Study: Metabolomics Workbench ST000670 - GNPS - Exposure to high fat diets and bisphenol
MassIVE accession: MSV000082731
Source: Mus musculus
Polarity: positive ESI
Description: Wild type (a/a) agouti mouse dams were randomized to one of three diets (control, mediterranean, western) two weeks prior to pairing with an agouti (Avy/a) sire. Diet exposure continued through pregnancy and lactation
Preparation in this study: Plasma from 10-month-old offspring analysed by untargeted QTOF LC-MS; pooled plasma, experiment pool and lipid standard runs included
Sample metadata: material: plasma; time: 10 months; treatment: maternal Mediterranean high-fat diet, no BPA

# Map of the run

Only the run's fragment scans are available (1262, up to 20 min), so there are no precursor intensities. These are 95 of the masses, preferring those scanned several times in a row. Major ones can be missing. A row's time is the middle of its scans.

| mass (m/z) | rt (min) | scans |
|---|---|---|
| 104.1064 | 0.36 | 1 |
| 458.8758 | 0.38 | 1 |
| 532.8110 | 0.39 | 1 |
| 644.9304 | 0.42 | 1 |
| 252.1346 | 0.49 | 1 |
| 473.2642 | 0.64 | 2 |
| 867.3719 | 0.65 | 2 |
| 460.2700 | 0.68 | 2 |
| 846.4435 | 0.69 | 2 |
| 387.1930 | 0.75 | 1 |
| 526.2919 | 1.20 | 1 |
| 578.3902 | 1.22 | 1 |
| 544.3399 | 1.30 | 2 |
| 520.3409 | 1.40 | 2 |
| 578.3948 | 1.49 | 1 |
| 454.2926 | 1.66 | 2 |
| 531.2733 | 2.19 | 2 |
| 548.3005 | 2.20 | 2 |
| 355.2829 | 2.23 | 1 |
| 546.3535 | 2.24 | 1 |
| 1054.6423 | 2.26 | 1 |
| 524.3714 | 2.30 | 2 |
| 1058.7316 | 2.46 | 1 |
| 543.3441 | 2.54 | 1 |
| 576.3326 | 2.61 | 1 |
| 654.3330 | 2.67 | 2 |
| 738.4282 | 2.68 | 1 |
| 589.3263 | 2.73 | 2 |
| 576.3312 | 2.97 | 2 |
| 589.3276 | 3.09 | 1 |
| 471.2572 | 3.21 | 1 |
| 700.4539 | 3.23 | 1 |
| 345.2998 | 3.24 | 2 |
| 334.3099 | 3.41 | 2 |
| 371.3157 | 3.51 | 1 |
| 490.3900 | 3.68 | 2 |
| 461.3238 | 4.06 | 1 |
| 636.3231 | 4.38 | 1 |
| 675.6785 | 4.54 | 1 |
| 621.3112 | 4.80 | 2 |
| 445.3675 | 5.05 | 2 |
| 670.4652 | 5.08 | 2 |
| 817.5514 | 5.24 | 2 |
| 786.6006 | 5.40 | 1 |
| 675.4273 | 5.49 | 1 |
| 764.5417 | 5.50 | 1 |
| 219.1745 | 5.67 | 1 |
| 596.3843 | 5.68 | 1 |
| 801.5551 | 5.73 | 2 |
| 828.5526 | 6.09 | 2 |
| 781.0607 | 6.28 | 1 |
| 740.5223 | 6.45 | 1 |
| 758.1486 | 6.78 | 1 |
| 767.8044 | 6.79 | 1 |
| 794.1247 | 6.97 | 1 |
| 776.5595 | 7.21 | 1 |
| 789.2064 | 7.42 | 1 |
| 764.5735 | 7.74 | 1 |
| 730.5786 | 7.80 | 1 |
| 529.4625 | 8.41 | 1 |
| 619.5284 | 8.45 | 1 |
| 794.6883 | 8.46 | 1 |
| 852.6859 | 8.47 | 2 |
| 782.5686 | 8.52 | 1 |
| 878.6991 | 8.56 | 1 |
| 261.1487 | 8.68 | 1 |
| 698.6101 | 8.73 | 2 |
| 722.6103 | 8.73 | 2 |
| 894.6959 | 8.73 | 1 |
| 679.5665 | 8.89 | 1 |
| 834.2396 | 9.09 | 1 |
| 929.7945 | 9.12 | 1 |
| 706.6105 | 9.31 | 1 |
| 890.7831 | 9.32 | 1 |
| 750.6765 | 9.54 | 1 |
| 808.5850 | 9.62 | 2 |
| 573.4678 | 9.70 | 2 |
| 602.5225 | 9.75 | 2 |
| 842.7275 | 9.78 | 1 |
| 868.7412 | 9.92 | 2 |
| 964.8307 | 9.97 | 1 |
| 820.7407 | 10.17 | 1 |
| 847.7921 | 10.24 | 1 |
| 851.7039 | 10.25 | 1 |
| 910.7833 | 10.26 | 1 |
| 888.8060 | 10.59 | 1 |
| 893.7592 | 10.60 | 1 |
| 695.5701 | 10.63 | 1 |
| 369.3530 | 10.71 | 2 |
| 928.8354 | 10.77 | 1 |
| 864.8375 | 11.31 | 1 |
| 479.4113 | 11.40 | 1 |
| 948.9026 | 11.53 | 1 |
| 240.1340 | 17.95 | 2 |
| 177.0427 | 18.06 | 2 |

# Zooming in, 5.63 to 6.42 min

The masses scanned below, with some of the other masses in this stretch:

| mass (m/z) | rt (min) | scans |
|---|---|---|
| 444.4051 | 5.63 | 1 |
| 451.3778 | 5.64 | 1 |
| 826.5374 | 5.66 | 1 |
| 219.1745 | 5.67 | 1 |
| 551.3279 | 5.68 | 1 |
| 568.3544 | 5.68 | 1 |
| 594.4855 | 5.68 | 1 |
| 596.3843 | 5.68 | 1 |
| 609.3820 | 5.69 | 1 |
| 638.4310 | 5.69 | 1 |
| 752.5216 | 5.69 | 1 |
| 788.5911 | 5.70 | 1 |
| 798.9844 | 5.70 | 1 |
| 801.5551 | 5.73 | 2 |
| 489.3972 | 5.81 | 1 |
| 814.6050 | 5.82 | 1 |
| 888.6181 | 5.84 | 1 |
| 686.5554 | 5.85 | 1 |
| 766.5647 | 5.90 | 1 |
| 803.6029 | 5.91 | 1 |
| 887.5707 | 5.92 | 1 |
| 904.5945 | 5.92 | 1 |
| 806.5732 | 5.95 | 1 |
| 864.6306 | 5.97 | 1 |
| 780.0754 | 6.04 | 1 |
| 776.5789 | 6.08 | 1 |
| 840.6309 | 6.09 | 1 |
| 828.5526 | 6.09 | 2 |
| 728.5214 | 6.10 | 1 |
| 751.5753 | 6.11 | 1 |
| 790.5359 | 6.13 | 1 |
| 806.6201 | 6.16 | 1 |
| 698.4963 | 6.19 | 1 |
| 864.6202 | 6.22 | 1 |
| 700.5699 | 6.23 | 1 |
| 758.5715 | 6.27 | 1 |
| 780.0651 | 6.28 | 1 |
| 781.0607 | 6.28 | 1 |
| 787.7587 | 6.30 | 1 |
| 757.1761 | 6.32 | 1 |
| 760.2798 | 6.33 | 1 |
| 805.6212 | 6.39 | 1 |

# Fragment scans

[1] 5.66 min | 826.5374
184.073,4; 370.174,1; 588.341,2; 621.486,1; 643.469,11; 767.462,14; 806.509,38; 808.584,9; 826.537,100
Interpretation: Ion formula C46H78NNaO8P+; adduct and structure open.

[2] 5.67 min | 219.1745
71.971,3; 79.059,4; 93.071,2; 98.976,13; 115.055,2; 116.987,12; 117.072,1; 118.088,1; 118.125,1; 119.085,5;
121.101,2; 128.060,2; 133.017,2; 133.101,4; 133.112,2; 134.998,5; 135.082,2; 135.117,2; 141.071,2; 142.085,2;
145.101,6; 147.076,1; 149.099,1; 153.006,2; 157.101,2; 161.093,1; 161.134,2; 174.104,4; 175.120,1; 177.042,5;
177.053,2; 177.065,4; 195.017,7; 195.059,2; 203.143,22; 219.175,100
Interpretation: C15H23O+; most likely C15H22O as [M+H]+. No structure assigned.

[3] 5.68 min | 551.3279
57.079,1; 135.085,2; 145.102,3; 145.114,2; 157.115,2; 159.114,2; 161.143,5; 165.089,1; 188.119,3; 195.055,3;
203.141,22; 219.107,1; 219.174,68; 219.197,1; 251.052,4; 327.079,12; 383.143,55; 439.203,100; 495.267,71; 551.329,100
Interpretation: [M+H]+ of C34H47O4P; best candidate, uncertain: bis(2,4-ditert-butylphenyl) phenyl phosphate, CC(C)(C)c1ccc(OP(=O)(Oc2ccccc2)Oc2ccc(C(C)(C)C)cc2C(C)(C)C)c(C(C)(C)C)c1.
Assigned peaks:
  219.174: C15H23O+
  327.079: C18H16O4P+
  383.143: C22H24O4P+ (C12H24 lost)
  439.203: C26H32O4P+ (C8H16 lost)
  495.267: C30H40O4P+ (C4H8 lost)
  551.329: C34H48O4P+ (precursor)
Structure candidates for C34H47O4P [M+H]+, most likely first:
  bis(2,4-ditert-butylphenyl) phenyl phosphate, CC(C)(C)c1ccc(OP(=O)(Oc2ccccc2)Oc2ccc(C(C)(C)C)cc2C(C)(C)C)c(C(C)(C)C)c1 (0.52)
  other (0.48)

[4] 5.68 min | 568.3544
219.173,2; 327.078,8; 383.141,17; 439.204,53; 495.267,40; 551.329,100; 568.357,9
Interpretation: Elutes with scan 3, and together they fit one molecule, C34H47O4P, as [M+H]+ there and [M+NH4]+ here. That would make the ion C34H51NO4P+.
Assigned peaks:
  327.078: C18H16O4P+
  383.141: C22H24O4P+ (C12H27N lost)
  439.204: C26H32O4P+ (C8H19N lost)
  495.267: C30H40O4P+ (C4H11N lost)
  551.329: C34H48O4P+ (NH3 lost)
  568.357: C34H51NO4P+ (precursor)
Structure candidates for C34H47O4P [M+NH4]+, most likely first:
  bis(2,4-ditert-butylphenyl) phenyl phosphate, CC(C)(C)c1ccc(OP(=O)(Oc2ccccc2)Oc2ccc(C(C)(C)C)cc2C(C)(C)C)c(C(C)(C)C)c1 (0.22)
  CC(C)(C)c1ccc(OP(=O)(Oc2ccc(C(C)(C)C)cc2)Oc2ccc(C(C)(C)C)cc2C(C)(C)C)cc1 (in silico) (0.12)
  other (0.66)

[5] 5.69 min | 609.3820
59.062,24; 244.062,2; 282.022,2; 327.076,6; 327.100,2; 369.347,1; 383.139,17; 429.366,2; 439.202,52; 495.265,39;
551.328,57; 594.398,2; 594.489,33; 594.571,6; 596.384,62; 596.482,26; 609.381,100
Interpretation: Ion formula probably C36H54N2O4P+. Another ion of the same compound would help confirm this.
Assigned peaks:
  383.139: C22H24O4P+
  439.202: C26H32O4P+ (C10H22N2 lost)
  495.265: C30H40O4P+ (C6H14N2 lost)
  551.328: C34H48O4P+ (C2H6N2 lost)
  609.381: C36H54N2O4P+ (precursor)

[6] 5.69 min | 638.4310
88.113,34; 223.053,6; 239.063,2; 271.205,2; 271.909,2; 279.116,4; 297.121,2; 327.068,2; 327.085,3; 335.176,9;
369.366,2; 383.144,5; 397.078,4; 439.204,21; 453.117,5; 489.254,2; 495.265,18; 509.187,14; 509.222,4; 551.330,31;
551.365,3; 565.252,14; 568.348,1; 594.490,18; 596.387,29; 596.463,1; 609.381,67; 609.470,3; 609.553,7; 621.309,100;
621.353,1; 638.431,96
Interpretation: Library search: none. No formula scored well. Mass differences fit C3H6 to 596.387. Fragments with one fitting formula: 88.113 C5H14N+.

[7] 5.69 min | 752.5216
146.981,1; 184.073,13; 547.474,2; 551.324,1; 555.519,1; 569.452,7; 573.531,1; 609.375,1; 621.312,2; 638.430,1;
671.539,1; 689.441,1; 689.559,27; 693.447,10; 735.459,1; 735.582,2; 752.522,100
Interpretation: Ion formula probably C40H76NNaO8P+. Likely class: Glycerophospholipids. This scan alone may not settle the call.
Assigned peaks:
  146.981: C2H5NaO4P+
  693.447: C37H67NaO8P+ (C3H9N lost)
  752.522: C40H76NNaO8P+ (precursor)

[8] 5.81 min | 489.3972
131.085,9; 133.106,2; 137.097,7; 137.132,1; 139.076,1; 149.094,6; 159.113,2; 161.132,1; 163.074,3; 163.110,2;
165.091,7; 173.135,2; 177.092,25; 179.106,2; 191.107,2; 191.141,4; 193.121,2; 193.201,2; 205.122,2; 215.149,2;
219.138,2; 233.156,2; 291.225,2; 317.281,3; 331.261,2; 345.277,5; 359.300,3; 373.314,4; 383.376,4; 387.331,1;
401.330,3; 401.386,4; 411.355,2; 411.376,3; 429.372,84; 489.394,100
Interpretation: Ion formula C31H53O4+; adduct and structure open.
Assigned peaks:
  131.085: C10H11+
  137.097: C9H13O+
  165.091: C10H13O2+
  177.092: C11H13O2+
  345.277: C23H37O2+ (C8H16O2 lost)
  373.314: C25H41O2+ (C6H12O2 lost)
  429.372: C29H49O2+ (C2H4O2 lost)
  489.394: C31H53O4+ (precursor)

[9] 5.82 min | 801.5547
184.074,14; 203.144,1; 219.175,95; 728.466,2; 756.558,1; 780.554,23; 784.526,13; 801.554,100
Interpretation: [M+NH4]+ of C48H69N3O6; best candidate, uncertain: Irganox 3114, CC(C)(C)c1cc(Cn2c(=O)n(Cc3cc(C(C)(C)C)c(O)c(C(C)(C)C)c3)c(=O)n(Cc3cc(C(C)(C)C)c(O)c(C(C)(C)C)c3)c2=O)cc(C(C)(C)C)c1O. This scan alone may not settle the call.
Assigned peaks:
  219.175: C15H23O+
  784.526: C48H70N3O6+ (NH3 lost)
  801.554: C48H73N4O6+ (precursor)
Structure candidates for C48H69N3O6 [M+NH4]+, most likely first:
  Irganox 3114, CC(C)(C)c1cc(Cn2c(=O)n(Cc3cc(C(C)(C)C)c(O)c(C(C)(C)C)c3)c(=O)n(Cc3cc(C(C)(C)C)c(O)c(C(C)(C)C)c3)c2=O)cc(C(C)(C)C)c1O (0.62)
  other (0.38)

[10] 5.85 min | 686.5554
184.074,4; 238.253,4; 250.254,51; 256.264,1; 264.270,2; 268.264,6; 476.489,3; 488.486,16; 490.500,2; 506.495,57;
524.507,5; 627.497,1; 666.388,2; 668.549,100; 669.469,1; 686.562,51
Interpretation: Tentatively the lipid HexCer 33:1;O2 (C39H75NO8, [M+H]+).
Assigned peaks:
  250.254: C17H32N+
  268.264: C17H34NO+
  488.486: C33H62NO+ (C6H14O7 lost)
  506.495: C33H64NO2+ (C6H12O6 lost)
  524.507: C33H66NO3+ (C6H10O5 lost)
  668.549: C39H74NO7+ (H2O lost)
  686.562: C39H76NO8+ (precursor)

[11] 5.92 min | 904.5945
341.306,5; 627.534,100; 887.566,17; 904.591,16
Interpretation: C47H87NO13P+; most likely C47H83O13P as [M+NH4]+. No structure assigned.
Assigned peaks:
  341.306: C21H41O3+
  627.534: C41H71O4+
  887.566: C47H84O13P+ (NH3 lost)
  904.591: C47H87NO13P+ (precursor)

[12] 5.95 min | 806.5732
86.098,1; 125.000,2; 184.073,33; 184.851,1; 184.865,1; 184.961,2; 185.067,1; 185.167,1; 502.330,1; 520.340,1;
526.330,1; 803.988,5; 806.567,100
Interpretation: PC 38:6, C46H80NO8P, [M+H]+; phosphatidylcholine by its class-specific fragments. Sum composition; the individual chains are not resolved.
Assigned peaks:
  125.000: C2H6O4P+
  184.073: C5H15NO4P+
  806.567: C46H81NO8P+ (precursor)

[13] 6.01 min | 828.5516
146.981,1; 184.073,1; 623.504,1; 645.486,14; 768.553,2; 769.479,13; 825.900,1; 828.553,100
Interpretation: C46H80NNaO8P+; most likely C46H80NO8P as [M+Na]+. No structure assigned.
Assigned peaks:
  146.981: C2H5NaO4P+
  769.479: C43H71NaO8P+ (C3H9N lost)
  828.553: C46H80NNaO8P+ (precursor)

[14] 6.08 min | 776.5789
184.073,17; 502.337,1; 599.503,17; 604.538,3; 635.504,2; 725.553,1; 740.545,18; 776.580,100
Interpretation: Ion formula probably C42H83NO9P+. This scan alone may not settle the call.
Assigned peaks:
  184.073: C5H15NO4P+
  599.503: C39H67O4+
  635.504: C35H72O7P+ (C7H11NO2 lost)
  776.580: C42H83NO9P+ (precursor)

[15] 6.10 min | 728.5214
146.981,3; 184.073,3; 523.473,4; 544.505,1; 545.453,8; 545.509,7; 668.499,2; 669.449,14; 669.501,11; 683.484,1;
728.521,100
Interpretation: Ion formula probably C38H76NNaO8P+. This spectrum alone may not be enough to confirm it.
Assigned peaks:
  146.981: C2H5NaO4P+
  545.509: C33H70O3P+ (C5H6NNaO5 lost)
  668.499: C36H72NNaO6P+ (C2H4O2 lost)
  669.449: C35H67NaO8P+ (C3H9N lost)
  728.521: C38H76NNaO8P+ (precursor)

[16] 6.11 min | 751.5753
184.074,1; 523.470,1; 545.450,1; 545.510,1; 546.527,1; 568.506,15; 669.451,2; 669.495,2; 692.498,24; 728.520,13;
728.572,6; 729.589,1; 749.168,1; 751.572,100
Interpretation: C41H81N2NaO6P+; most likely C41H81N2O6P as [M+Na]+. No structure assigned.
Assigned peaks:
  692.498: C38H72NNaO6P+ (C3H9N lost)
  751.572: C41H81N2NaO6P+ (precursor)

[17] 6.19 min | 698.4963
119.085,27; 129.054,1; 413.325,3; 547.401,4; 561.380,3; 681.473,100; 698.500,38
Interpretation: Ion formula probably C42H68NO7+.
Assigned peaks:
  119.085: C9H11+
  547.401: C33H55O6+ (C9H13NO lost)
  681.473: C42H65O7+ (NH3 lost)
  698.500: C42H68NO7+ (precursor)
Structure candidates for C42H64O7 [M+NH4]+, most likely first:
  CCCCCCCCCCCCCCCCCC(=O)OCC(O)C1OC(c2ccc(C)c(C)c2)OC2COC(c3ccc(C)c(C)c3)OC21 (0.14)
  other (0.86)

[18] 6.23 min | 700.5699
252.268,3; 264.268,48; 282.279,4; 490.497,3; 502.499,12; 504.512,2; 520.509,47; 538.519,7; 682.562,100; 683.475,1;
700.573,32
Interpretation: Fragments are those of a hexosylceramide. Mass fits HexCer 18:1;O2/16:0, C40H77NO8, as [M+H]+.
Assigned peaks:
  264.268: C18H34N+
  282.279: C18H36NO+
  502.499: C34H64NO+ (C6H14O7 lost)
  520.509: C34H66NO2+ (C6H12O6 lost)
  538.519: C34H68NO3+ (C6H10O5 lost)
  682.562: C40H76NO7+ (H2O lost)
  700.573: C40H78NO8+ (precursor)

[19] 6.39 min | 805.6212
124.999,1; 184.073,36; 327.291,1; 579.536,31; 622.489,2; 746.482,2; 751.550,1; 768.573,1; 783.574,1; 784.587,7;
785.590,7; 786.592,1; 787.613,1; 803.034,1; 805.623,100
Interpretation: C47H86N2O6P+; most likely C47H85N2O6P as [M+H]+. No structure assigned.

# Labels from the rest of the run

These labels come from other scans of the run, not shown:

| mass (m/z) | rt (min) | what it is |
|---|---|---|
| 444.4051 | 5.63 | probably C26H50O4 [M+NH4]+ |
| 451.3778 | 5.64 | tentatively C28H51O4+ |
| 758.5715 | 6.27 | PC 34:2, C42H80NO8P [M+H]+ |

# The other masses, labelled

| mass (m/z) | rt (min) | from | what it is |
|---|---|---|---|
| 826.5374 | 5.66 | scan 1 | probably C46H78NNaO8P+ |
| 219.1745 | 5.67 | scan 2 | probably C15H22O [M+H]+ |
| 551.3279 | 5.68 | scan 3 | tentatively bis(2,4-ditert-butylphenyl) phenyl phosphate, C34H47O4P [M+H]+, usually a lab contaminant |
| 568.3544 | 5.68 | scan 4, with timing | probably [M+NH4]+ of the molecule that gives 551.3279 (tentatively bis(2,4-ditert-butylphenyl) phenyl phosphate), usually a lab contaminant |
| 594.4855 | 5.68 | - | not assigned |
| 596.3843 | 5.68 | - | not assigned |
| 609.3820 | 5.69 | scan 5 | tentatively C36H54N2O4P+ |
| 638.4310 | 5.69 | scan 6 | not assigned |
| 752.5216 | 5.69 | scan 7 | tentatively C40H76NNaO8P+ |
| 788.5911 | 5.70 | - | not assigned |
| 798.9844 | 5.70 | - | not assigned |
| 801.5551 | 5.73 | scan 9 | tentatively Irganox 3114, C48H69N3O6 [M+NH4]+, usually a lab contaminant |
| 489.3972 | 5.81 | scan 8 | C31H53O4+ |
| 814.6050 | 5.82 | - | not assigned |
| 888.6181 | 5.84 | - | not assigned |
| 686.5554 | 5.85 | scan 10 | tentatively HexCer 33:1;O2, C39H75NO8 [M+H]+ |
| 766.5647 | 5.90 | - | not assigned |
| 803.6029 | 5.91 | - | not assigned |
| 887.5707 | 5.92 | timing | probably [M+H]+ of the molecule that gives 904.5945 (C47H83O13P) |
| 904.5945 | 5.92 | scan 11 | probably C47H83O13P [M+NH4]+ |
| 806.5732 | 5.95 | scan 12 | PC 38:6, C46H80NO8P [M+H]+ |
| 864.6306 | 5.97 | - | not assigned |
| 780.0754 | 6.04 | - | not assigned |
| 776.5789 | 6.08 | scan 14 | tentatively C42H83NO9P+ |
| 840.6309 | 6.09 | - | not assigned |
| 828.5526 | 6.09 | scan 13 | probably C46H80NO8P [M+Na]+ |
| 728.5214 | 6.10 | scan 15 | tentatively C38H76NNaO8P+ |
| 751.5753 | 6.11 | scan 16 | probably C41H81N2O6P [M+Na]+ |
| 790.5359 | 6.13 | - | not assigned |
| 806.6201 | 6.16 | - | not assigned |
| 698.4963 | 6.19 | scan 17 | tentatively C42H68NO7+ |
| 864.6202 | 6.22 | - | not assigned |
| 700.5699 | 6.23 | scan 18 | HexCer 18:1;O2/16:0, C40H77NO8 [M+H]+ |
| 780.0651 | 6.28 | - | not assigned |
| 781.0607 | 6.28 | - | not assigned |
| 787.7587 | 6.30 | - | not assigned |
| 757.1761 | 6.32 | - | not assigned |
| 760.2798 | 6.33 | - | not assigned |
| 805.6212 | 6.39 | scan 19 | probably C47H85N2O6P [M+H]+ |

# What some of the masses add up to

- At 5.68 min, 2 masses probably come from one molecule, tentatively bis(2,4-ditert-butylphenyl) phenyl phosphate (C34H47O4P), usually a lab contaminant: 551.3279 [M+H]+ and 568.3544 [M+NH4]+.
- At 5.92 min, 2 masses probably come from one molecule, C47H83O13P: 904.5945 [M+NH4]+ and 887.5707 [M+H]+.